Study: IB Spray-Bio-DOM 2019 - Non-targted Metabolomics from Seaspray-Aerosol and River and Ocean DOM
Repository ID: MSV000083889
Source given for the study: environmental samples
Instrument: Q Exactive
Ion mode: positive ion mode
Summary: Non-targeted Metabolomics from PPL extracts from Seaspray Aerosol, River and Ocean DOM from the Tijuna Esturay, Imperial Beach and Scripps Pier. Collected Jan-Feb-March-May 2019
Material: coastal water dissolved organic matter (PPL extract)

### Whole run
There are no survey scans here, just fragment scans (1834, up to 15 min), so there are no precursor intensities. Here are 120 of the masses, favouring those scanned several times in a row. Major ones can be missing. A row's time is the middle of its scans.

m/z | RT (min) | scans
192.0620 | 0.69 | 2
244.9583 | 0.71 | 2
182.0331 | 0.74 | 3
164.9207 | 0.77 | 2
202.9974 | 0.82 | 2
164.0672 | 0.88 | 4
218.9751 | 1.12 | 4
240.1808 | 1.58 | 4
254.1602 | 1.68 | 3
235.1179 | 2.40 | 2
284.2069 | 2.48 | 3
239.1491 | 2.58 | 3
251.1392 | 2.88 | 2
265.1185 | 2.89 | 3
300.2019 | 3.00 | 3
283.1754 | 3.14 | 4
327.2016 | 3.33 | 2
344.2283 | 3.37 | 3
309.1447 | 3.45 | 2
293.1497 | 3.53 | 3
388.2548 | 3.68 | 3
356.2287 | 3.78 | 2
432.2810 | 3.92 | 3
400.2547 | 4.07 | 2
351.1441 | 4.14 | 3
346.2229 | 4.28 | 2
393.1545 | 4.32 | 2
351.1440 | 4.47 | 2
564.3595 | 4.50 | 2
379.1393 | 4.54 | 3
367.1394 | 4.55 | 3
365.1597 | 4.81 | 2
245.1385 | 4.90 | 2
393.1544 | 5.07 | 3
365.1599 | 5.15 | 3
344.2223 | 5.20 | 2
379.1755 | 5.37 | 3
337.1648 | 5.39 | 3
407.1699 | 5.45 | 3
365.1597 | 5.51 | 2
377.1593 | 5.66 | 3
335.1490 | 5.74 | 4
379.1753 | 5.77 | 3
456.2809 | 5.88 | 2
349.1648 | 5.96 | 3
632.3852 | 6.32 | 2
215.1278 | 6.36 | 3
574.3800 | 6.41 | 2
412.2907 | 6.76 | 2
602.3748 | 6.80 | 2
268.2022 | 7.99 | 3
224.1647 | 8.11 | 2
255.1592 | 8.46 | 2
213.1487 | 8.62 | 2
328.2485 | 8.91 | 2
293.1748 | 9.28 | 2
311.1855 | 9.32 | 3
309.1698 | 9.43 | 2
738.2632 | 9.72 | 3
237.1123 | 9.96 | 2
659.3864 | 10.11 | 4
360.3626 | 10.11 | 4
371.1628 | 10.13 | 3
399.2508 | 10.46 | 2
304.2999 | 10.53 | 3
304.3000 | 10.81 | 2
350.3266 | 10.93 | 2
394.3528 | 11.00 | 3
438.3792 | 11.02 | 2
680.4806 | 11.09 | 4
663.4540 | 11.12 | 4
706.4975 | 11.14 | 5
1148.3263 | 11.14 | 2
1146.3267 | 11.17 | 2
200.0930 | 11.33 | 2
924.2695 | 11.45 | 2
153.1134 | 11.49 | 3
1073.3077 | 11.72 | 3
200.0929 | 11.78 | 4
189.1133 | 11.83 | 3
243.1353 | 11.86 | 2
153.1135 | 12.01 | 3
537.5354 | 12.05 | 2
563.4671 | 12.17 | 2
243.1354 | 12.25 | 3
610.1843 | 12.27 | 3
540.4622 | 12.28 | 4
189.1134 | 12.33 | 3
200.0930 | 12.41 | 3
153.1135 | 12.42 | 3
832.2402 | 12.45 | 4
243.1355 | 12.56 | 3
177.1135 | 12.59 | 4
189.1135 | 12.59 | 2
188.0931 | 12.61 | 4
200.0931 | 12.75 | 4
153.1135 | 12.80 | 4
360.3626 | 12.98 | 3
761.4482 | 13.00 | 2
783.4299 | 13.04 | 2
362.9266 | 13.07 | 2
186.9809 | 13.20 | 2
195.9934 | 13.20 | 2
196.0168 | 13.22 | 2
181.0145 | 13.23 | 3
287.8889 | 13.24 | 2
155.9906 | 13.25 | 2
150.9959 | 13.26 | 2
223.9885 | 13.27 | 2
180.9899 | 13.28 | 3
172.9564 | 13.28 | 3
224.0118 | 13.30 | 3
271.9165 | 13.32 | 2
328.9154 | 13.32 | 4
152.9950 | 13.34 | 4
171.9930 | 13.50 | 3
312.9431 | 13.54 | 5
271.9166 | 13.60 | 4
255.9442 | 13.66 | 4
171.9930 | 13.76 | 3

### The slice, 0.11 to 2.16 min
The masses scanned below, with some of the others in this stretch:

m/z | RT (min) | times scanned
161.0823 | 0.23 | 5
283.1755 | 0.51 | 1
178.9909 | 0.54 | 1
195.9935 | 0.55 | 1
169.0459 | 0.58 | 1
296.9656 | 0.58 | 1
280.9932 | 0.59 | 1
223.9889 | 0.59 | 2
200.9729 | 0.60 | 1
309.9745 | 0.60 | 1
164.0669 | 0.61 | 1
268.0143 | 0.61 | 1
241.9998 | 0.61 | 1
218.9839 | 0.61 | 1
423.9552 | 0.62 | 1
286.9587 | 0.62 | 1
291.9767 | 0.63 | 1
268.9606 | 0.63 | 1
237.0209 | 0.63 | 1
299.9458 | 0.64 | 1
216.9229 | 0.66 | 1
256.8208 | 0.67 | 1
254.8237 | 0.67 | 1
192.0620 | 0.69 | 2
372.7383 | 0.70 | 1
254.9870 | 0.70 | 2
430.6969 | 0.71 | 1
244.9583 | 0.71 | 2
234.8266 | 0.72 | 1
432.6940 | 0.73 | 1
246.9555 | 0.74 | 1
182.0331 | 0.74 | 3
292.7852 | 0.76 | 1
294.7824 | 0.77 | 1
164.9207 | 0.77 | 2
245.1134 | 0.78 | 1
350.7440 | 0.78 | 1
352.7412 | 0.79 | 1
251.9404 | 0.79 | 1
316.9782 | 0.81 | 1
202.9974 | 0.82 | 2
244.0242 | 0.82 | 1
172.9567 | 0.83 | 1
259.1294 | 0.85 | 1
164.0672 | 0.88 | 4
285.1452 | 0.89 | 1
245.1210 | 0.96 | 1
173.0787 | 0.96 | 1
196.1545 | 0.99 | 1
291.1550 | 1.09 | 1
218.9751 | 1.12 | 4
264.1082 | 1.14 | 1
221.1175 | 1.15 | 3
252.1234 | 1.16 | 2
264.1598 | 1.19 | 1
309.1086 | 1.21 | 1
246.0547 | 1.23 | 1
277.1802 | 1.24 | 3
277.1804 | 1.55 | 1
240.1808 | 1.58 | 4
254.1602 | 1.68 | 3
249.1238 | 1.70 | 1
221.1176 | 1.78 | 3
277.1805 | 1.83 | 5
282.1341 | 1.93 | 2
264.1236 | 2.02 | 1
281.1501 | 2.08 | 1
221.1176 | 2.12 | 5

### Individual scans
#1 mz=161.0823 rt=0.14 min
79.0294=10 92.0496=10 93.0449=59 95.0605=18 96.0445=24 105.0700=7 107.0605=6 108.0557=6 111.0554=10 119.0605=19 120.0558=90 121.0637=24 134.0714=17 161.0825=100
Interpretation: Composition C8H9N4+; not identified further. Estimated probability 0.97.
Peak assignments: 79.0294 C4H3N2+; 92.0496 C6H6N+; 93.0449 C5H5N2+; 95.0605 C5H7N2+; 107.0605 C6H7N2+; 108.0557 C5H6N3+; 119.0605 C7H7N2+; 120.0558 C6H6N3+; 121.0637 C6H7N3+•; 134.0714 C7H8N3+; 161.0825 precursor

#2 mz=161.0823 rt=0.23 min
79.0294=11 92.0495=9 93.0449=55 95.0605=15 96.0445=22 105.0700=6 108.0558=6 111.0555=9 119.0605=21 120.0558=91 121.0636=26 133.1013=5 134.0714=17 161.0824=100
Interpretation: Composition C8H9N4+; not identified further. Estimated probability 0.97.
Peak assignments: 79.0294 C4H3N2+; 92.0495 C6H6N+; 93.0449 C5H5N2+; 95.0605 C5H7N2+; 108.0558 C5H6N3+; 119.0605 C7H7N2+; 120.0558 C6H6N3+; 121.0636 C6H7N3+•; 134.0714 C7H8N3+; 161.0824 precursor

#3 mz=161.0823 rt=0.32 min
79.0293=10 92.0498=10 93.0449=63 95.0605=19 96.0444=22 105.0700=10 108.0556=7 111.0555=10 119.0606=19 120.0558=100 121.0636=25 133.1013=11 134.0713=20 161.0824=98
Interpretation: Composition C8H9N4+; not identified further. Estimated probability 0.97.
Peak assignments: 79.0293 C4H3N2+; 92.0498 C6H6N+; 93.0449 C5H5N2+; 95.0605 C5H7N2+; 108.0556 C5H6N3+; 119.0606 C7H7N2+; 120.0558 C6H6N3+; 121.0636 C6H7N3+•; 134.0713 C7H8N3+; 161.0824 precursor

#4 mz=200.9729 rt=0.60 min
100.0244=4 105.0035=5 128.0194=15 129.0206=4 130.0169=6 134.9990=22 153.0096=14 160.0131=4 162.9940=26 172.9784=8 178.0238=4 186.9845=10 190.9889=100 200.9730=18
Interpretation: Probably not a sample metabolite as such: calcium adduct ion, CaC8H3NO3+. This scan alone may not settle the call. Estimated probability 0.91.

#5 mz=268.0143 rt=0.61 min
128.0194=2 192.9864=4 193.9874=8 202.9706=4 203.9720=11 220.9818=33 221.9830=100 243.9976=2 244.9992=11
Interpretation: Likely inorganic or metal-containing ion. Estimated probability 0.80.

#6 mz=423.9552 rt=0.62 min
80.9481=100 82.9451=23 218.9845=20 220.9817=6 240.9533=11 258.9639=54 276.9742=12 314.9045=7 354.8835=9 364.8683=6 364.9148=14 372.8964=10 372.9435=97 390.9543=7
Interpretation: Likely inorganic or metal-containing ion. Estimated probability 0.80.

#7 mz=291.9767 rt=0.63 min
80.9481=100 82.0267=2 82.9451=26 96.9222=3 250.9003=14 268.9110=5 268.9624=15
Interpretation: Likely inorganic or metal-containing ion. Estimated probability 0.80.

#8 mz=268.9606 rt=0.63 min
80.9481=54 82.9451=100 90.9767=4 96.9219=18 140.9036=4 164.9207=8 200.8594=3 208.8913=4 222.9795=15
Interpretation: Likely inorganic or metal-containing ion. Estimated probability 0.80.

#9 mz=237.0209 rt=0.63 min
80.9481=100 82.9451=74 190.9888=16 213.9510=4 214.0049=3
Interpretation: Likely inorganic or metal-containing ion. Estimated probability 0.80.

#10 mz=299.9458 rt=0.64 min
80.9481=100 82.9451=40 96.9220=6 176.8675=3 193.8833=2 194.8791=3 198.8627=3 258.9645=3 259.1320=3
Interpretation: Likely inorganic or metal-containing ion. Estimated probability 0.65.

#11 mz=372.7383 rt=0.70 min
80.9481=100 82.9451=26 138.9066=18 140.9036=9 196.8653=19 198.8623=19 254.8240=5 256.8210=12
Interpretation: Likely inorganic or metal-containing ion. Estimated probability 0.80.

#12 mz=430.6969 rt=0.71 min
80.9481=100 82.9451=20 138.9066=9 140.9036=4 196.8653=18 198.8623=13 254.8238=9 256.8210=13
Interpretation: Likely inorganic or metal-containing ion. Estimated probability 0.80.

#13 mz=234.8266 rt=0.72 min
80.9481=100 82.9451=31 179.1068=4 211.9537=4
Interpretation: Likely inorganic or metal-containing ion. Estimated probability 0.80.

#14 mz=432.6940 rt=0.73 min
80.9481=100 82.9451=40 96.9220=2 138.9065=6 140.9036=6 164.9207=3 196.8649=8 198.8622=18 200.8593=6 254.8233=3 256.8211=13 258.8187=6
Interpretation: Likely inorganic or metal-containing ion. Estimated probability 0.80.

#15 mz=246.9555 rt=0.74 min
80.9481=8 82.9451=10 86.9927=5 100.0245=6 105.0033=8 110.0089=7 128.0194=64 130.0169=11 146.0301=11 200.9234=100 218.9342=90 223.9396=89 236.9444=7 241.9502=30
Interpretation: Likely inorganic or metal-containing ion. Estimated probability 0.80.

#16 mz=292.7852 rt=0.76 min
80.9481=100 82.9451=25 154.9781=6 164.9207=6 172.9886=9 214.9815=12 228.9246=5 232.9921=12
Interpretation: Likely inorganic or metal-containing ion. Estimated probability 0.80.

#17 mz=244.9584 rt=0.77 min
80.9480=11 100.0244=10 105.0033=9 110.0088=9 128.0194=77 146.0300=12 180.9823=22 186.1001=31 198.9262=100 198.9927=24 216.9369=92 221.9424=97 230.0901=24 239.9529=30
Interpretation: Likely inorganic or metal-containing ion. Estimated probability 0.80.

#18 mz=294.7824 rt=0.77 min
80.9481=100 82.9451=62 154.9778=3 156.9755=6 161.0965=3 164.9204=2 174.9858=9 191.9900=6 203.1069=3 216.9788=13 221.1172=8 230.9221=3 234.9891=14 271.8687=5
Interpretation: Likely inorganic or metal-containing ion. Estimated probability 0.80.

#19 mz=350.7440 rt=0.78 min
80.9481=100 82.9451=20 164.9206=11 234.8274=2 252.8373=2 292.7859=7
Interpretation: Likely inorganic or metal-containing ion. Estimated probability 0.80.

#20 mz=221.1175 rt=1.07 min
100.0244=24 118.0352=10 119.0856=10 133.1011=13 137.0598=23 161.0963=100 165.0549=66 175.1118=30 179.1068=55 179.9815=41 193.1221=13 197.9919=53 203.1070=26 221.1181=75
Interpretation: Tentative composition C13H17O3+. Estimated probability 0.88.
Peak assignments: 119.0856 C9H11+; 133.1011 C10H13+; 137.0598 C8H9O2+; 161.0963 C11H13O+; 165.0549 C9H9O3+; 175.1118 C12H15O+; 179.1068 C11H15O2+; 193.1221 C12H17O2+; 203.1070 C13H15O2+; 221.1181 precursor

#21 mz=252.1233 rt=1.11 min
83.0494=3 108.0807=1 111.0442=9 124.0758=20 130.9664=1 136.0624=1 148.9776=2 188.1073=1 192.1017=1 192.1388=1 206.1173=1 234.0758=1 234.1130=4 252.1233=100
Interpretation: Composition C13H18NO4+; not identified further. Estimated probability 1.00.
Peak assignments: 83.0494 C5H7O+; 108.0807 C7H10N+; 111.0442 C6H7O2+; 124.0758 C7H10NO+; 188.1073 C12H14NO+; 192.1017 C11H14NO2+; 206.1173 C12H16NO2+; 234.1130 C13H16NO3+; 252.1233 precursor

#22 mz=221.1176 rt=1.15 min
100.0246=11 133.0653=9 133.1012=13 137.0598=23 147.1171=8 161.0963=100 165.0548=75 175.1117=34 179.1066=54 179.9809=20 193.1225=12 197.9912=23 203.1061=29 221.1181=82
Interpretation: Composition C13H17O3+; not identified further. Estimated probability 1.00.
Peak assignments: 133.0653 C9H9O+; 133.1012 C10H13+; 137.0598 C8H9O2+; 147.1171 C11H15+; 161.0963 C11H13O+; 165.0548 C9H9O3+; 175.1117 C12H15O+; 179.1066 C11H15O2+; 193.1225 C12H17O2+; 203.1061 C13H15O2+; 221.1181 precursor

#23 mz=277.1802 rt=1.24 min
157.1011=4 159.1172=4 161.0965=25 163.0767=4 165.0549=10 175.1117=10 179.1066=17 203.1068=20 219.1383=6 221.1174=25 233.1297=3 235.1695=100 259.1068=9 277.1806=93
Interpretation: Composition C17H25O3+; not identified further. Estimated probability 1.00.
Peak assignments: 161.0965 C11H13O+; 165.0549 C9H9O3+; 175.1117 C12H15O+; 179.1066 C11H15O2+; 203.1068 C13H15O2+; 219.1383 C14H19O2+; 221.1174 C13H17O3+; 235.1695 C15H23O2+; 277.1806 precursor

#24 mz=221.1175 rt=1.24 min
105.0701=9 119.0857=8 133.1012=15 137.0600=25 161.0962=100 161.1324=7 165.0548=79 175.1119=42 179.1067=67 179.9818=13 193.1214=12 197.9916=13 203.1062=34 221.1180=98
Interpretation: Composition C13H17O3+; not identified further. Estimated probability 1.00.
Peak assignments: 105.0701 C8H9+; 119.0857 C9H11+; 133.1012 C10H13+; 137.0600 C8H9O2+; 161.0962 C11H13O+; 165.0548 C9H9O3+; 175.1119 C12H15O+; 179.1067 C11H15O2+; 203.1062 C13H15O2+; 221.1180 precursor

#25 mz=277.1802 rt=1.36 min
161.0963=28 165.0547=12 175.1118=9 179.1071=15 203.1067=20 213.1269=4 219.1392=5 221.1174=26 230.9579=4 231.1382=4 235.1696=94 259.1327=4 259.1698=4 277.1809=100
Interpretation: Composition C17H25O3+; not identified further. Estimated probability 1.00.
Peak assignments: 161.0963 C11H13O+; 165.0547 C9H9O3+; 175.1118 C12H15O+; 179.1071 C11H15O2+; 203.1067 C13H15O2+; 221.1174 C13H17O3+; 231.1382 C15H19O2+; 235.1696 C15H23O2+; 277.1809 precursor

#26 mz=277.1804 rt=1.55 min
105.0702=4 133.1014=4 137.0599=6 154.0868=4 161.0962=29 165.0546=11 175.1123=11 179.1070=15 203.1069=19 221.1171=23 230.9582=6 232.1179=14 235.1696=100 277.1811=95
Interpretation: Composition C17H25O3+; not identified further. Estimated probability 1.00.
Peak assignments: 133.1014 C10H13+; 137.0599 C8H9O2+; 161.0962 C11H13O+; 165.0546 C9H9O3+; 175.1123 C12H15O+; 179.1070 C11H15O2+; 203.1069 C13H15O2+; 221.1171 C13H17O3+; 235.1696 C15H23O2+; 277.1811 precursor

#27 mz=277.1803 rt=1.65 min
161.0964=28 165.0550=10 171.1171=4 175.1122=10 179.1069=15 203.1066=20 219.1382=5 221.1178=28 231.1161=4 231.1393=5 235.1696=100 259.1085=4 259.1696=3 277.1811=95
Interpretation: Composition C17H25O3+; not identified further. Estimated probability 1.00.
Peak assignments: 161.0964 C11H13O+; 165.0550 C9H9O3+; 175.1122 C12H15O+; 179.1069 C11H15O2+; 203.1066 C13H15O2+; 219.1382 C14H19O2+; 221.1178 C13H17O3+; 235.1696 C15H23O2+; 277.1811 precursor

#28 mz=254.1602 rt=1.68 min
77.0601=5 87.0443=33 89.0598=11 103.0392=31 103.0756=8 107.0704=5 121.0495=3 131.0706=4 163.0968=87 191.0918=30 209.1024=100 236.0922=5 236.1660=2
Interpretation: Composition C10H24NO6+; not identified further. Estimated probability 0.98.
Peak assignments: 77.0601 C3H9O2+; 87.0443 C4H7O2+; 89.0598 C4H9O2+; 103.0392 C4H7O3+; 103.0756 C5H11O2+; 107.0704 C4H11O3+; 163.0968 C7H15O4+; 191.0918 C8H15O5+; 209.1024 C8H17O6+

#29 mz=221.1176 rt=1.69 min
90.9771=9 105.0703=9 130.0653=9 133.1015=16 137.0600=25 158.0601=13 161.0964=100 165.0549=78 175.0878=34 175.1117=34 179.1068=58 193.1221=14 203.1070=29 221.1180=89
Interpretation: Composition C13H17O3+; not identified further. Estimated probability 1.00.
Peak assignments: 105.0703 C8H9+; 133.1015 C10H13+; 137.0600 C8H9O2+; 161.0964 C11H13O+; 165.0549 C9H9O3+; 175.1117 C12H15O+; 179.1068 C11H15O2+; 193.1221 C12H17O2+; 203.1070 C13H15O2+; 221.1180 precursor

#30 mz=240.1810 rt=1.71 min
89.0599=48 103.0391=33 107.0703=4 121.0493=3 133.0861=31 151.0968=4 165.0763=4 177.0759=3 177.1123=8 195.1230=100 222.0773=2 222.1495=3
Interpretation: Likely formula C10H22O5 ([M+NH4]+, ion C10H26NO5+). Estimated probability 0.93.
Peak assignments: 89.0599 C4H9O2+; 103.0391 C4H7O3+; 107.0703 C4H11O3+; 177.1123 C8H17O4+; 195.1230 C8H19O5+
Possible structures for C10H22O5 [M+NH4]+ (probability): 0.43 3,6,9,12-Tetraoxatetradecan-1-ol, CCOCCOCCOCCOCCO; 0.57 none of these

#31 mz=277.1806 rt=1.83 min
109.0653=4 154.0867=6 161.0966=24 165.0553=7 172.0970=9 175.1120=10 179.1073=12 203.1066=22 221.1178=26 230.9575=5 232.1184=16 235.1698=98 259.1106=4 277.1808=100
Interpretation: Composition C17H25O3+; not identified further. Estimated probability 1.00.
Peak assignments: 109.0653 C7H9O+; 161.0966 C11H13O+; 165.0553 C9H9O3+; 175.1120 C12H15O+; 179.1073 C11H15O2+; 203.1066 C13H15O2+; 221.1178 C13H17O3+; 235.1698 C15H23O2+; 277.1808 precursor

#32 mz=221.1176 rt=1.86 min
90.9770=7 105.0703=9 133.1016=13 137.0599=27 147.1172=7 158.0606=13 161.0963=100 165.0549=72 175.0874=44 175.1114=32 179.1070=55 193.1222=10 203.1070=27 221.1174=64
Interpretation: Composition C13H17O3+; not identified further. Estimated probability 1.00.
Peak assignments: 105.0703 C8H9+; 133.1016 C10H13+; 137.0599 C8H9O2+; 147.1172 C11H15+; 161.0963 C11H13O+; 165.0549 C9H9O3+; 175.1114 C12H15O+; 179.1070 C11H15O2+; 193.1222 C12H17O2+; 203.1070 C13H15O2+; 221.1174 precursor

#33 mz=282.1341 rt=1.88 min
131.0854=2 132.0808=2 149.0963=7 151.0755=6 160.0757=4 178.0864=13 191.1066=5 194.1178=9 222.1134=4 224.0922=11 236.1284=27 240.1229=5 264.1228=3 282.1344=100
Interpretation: Likely formula C14H19NO5 ([M+H]+, ion C14H20NO5+). Estimated probability 0.96.
Peak assignments: 131.0854 C10H11+; 132.0808 C9H10N+; 149.0963 C10H13O+; 151.0755 C9H11O2+; 160.0757 C10H10NO+; 178.0864 C10H12NO2+; 191.1066 C12H15O2+; 194.1178 C11H16NO2+; 222.1134 C12H16NO3+; 224.0922 C11H14NO4+; 236.1284 C13H18NO3+; 240.1229 C12H18NO4+; 264.1228 C14H18NO4+; 282.1344 precursor
Possible structures for C14H19NO5 [M+H]+ (probability): 0.22 CC(=O)C=CC=C(C)C1CNC(C(=O)O)C1CC(=O)O (in silico); 0.78 none of these

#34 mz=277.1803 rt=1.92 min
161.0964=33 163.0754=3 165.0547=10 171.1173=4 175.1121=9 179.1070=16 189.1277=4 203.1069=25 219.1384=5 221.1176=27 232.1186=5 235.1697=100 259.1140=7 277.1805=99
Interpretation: Composition C17H25O3+; not identified further. Estimated probability 1.00.
Peak assignments: 161.0964 C11H13O+; 165.0547 C9H9O3+; 175.1121 C12H15O+; 179.1070 C11H15O2+; 203.1069 C13H15O2+; 219.1384 C14H19O2+; 221.1176 C13H17O3+; 235.1697 C15H23O2+; 277.1805 precursor

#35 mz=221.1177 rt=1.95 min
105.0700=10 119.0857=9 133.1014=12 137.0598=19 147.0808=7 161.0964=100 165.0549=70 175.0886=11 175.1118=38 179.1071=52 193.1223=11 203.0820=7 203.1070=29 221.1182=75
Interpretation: Composition C13H17O3+; not identified further. Estimated probability 1.00.
Peak assignments: 105.0700 C8H9+; 119.0857 C9H11+; 133.1014 C10H13+; 137.0598 C8H9O2+; 147.0808 C10H11O+; 161.0964 C11H13O+; 165.0549 C9H9O3+; 175.1118 C12H15O+; 179.1071 C11H15O2+; 193.1223 C12H17O2+; 203.1070 C13H15O2+; 221.1182 precursor

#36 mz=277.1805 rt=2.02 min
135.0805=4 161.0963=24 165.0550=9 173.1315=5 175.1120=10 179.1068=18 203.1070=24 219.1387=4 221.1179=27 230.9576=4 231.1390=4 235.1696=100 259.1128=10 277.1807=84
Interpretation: Composition C17H25O3+; not identified further. Estimated probability 1.00.
Peak assignments: 161.0963 C11H13O+; 165.0550 C9H9O3+; 175.1120 C12H15O+; 179.1068 C11H15O2+; 203.1070 C13H15O2+; 219.1387 C14H19O2+; 221.1179 C13H17O3+; 235.1696 C15H23O2+; 277.1807 precursor

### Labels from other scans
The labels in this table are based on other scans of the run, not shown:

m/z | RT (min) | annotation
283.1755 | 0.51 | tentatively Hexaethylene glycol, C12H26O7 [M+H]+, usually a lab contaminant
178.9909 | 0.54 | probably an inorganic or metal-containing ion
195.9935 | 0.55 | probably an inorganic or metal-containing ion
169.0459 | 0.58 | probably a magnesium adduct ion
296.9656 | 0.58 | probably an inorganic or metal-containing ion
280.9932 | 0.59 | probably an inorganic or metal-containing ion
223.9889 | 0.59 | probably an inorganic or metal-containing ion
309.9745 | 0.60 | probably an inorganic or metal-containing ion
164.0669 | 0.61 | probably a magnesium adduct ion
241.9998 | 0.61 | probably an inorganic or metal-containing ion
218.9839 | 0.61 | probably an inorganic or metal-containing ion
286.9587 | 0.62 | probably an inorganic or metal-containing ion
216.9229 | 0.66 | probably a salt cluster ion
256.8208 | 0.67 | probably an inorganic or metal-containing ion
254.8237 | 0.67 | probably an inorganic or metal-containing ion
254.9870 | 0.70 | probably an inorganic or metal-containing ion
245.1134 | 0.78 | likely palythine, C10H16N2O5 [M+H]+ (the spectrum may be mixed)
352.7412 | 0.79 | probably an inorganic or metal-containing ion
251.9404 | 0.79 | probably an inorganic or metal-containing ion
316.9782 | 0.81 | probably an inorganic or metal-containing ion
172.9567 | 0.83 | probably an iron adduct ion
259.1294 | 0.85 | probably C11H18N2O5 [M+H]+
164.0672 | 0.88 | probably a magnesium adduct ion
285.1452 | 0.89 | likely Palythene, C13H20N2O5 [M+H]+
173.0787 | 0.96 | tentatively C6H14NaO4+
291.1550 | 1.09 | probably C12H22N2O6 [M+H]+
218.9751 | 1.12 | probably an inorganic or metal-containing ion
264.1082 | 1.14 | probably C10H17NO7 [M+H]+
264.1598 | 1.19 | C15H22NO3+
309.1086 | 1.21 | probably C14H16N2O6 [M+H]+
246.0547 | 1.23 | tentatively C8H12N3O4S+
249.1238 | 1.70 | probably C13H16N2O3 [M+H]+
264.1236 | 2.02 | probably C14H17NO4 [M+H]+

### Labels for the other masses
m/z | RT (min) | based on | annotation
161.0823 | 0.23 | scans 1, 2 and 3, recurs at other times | C8H9N4+ (perhaps background, or a peak's tail)
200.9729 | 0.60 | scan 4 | probably a calcium adduct ion
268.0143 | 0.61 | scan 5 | probably an inorganic or metal-containing ion
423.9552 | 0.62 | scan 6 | probably an inorganic or metal-containing ion
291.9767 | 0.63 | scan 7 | probably an inorganic or metal-containing ion
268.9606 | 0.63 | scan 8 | probably an inorganic or metal-containing ion
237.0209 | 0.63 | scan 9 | probably an inorganic or metal-containing ion
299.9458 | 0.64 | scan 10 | probably an inorganic or metal-containing ion
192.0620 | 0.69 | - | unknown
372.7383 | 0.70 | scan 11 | probably an inorganic or metal-containing ion
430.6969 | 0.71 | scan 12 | probably an inorganic or metal-containing ion
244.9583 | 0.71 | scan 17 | probably an inorganic or metal-containing ion
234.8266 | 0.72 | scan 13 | probably an inorganic or metal-containing ion
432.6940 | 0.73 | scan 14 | probably an inorganic or metal-containing ion
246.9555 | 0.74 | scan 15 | probably an inorganic or metal-containing ion
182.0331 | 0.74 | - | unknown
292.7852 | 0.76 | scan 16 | probably an inorganic or metal-containing ion
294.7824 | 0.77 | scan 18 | probably an inorganic or metal-containing ion
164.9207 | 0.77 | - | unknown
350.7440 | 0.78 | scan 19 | probably an inorganic or metal-containing ion
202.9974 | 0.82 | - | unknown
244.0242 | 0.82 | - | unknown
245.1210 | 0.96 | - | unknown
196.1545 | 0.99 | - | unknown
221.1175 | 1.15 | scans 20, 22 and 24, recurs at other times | tentatively C13H17O3+ (perhaps background, or a peak's tail)
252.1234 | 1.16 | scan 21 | C13H18NO4+
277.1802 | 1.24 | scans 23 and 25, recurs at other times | C17H25O3+ (perhaps background, or a peak's tail)
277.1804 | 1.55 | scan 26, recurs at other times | C17H25O3+ (perhaps background, or a peak's tail)
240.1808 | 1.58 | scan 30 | probably C10H22O5 [M+NH4]+
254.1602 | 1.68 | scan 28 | C10H24NO6+
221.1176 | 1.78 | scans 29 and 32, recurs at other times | C13H17O3+ (perhaps background, or a peak's tail)
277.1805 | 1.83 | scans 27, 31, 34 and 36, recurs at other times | C17H25O3+ (perhaps background, or a peak's tail)
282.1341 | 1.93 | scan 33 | probably C14H19NO5 [M+H]+
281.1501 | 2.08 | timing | probably [M+NH4]+ of the molecule that gives 264.1236 (C14H17NO4)
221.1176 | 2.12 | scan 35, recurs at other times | C13H17O3+ (perhaps background, or a peak's tail)

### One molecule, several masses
- At 2.02 min, 2 masses probably come from one molecule, C14H17NO4: 264.1236 [M+H]+ and 281.1501 [M+NH4]+.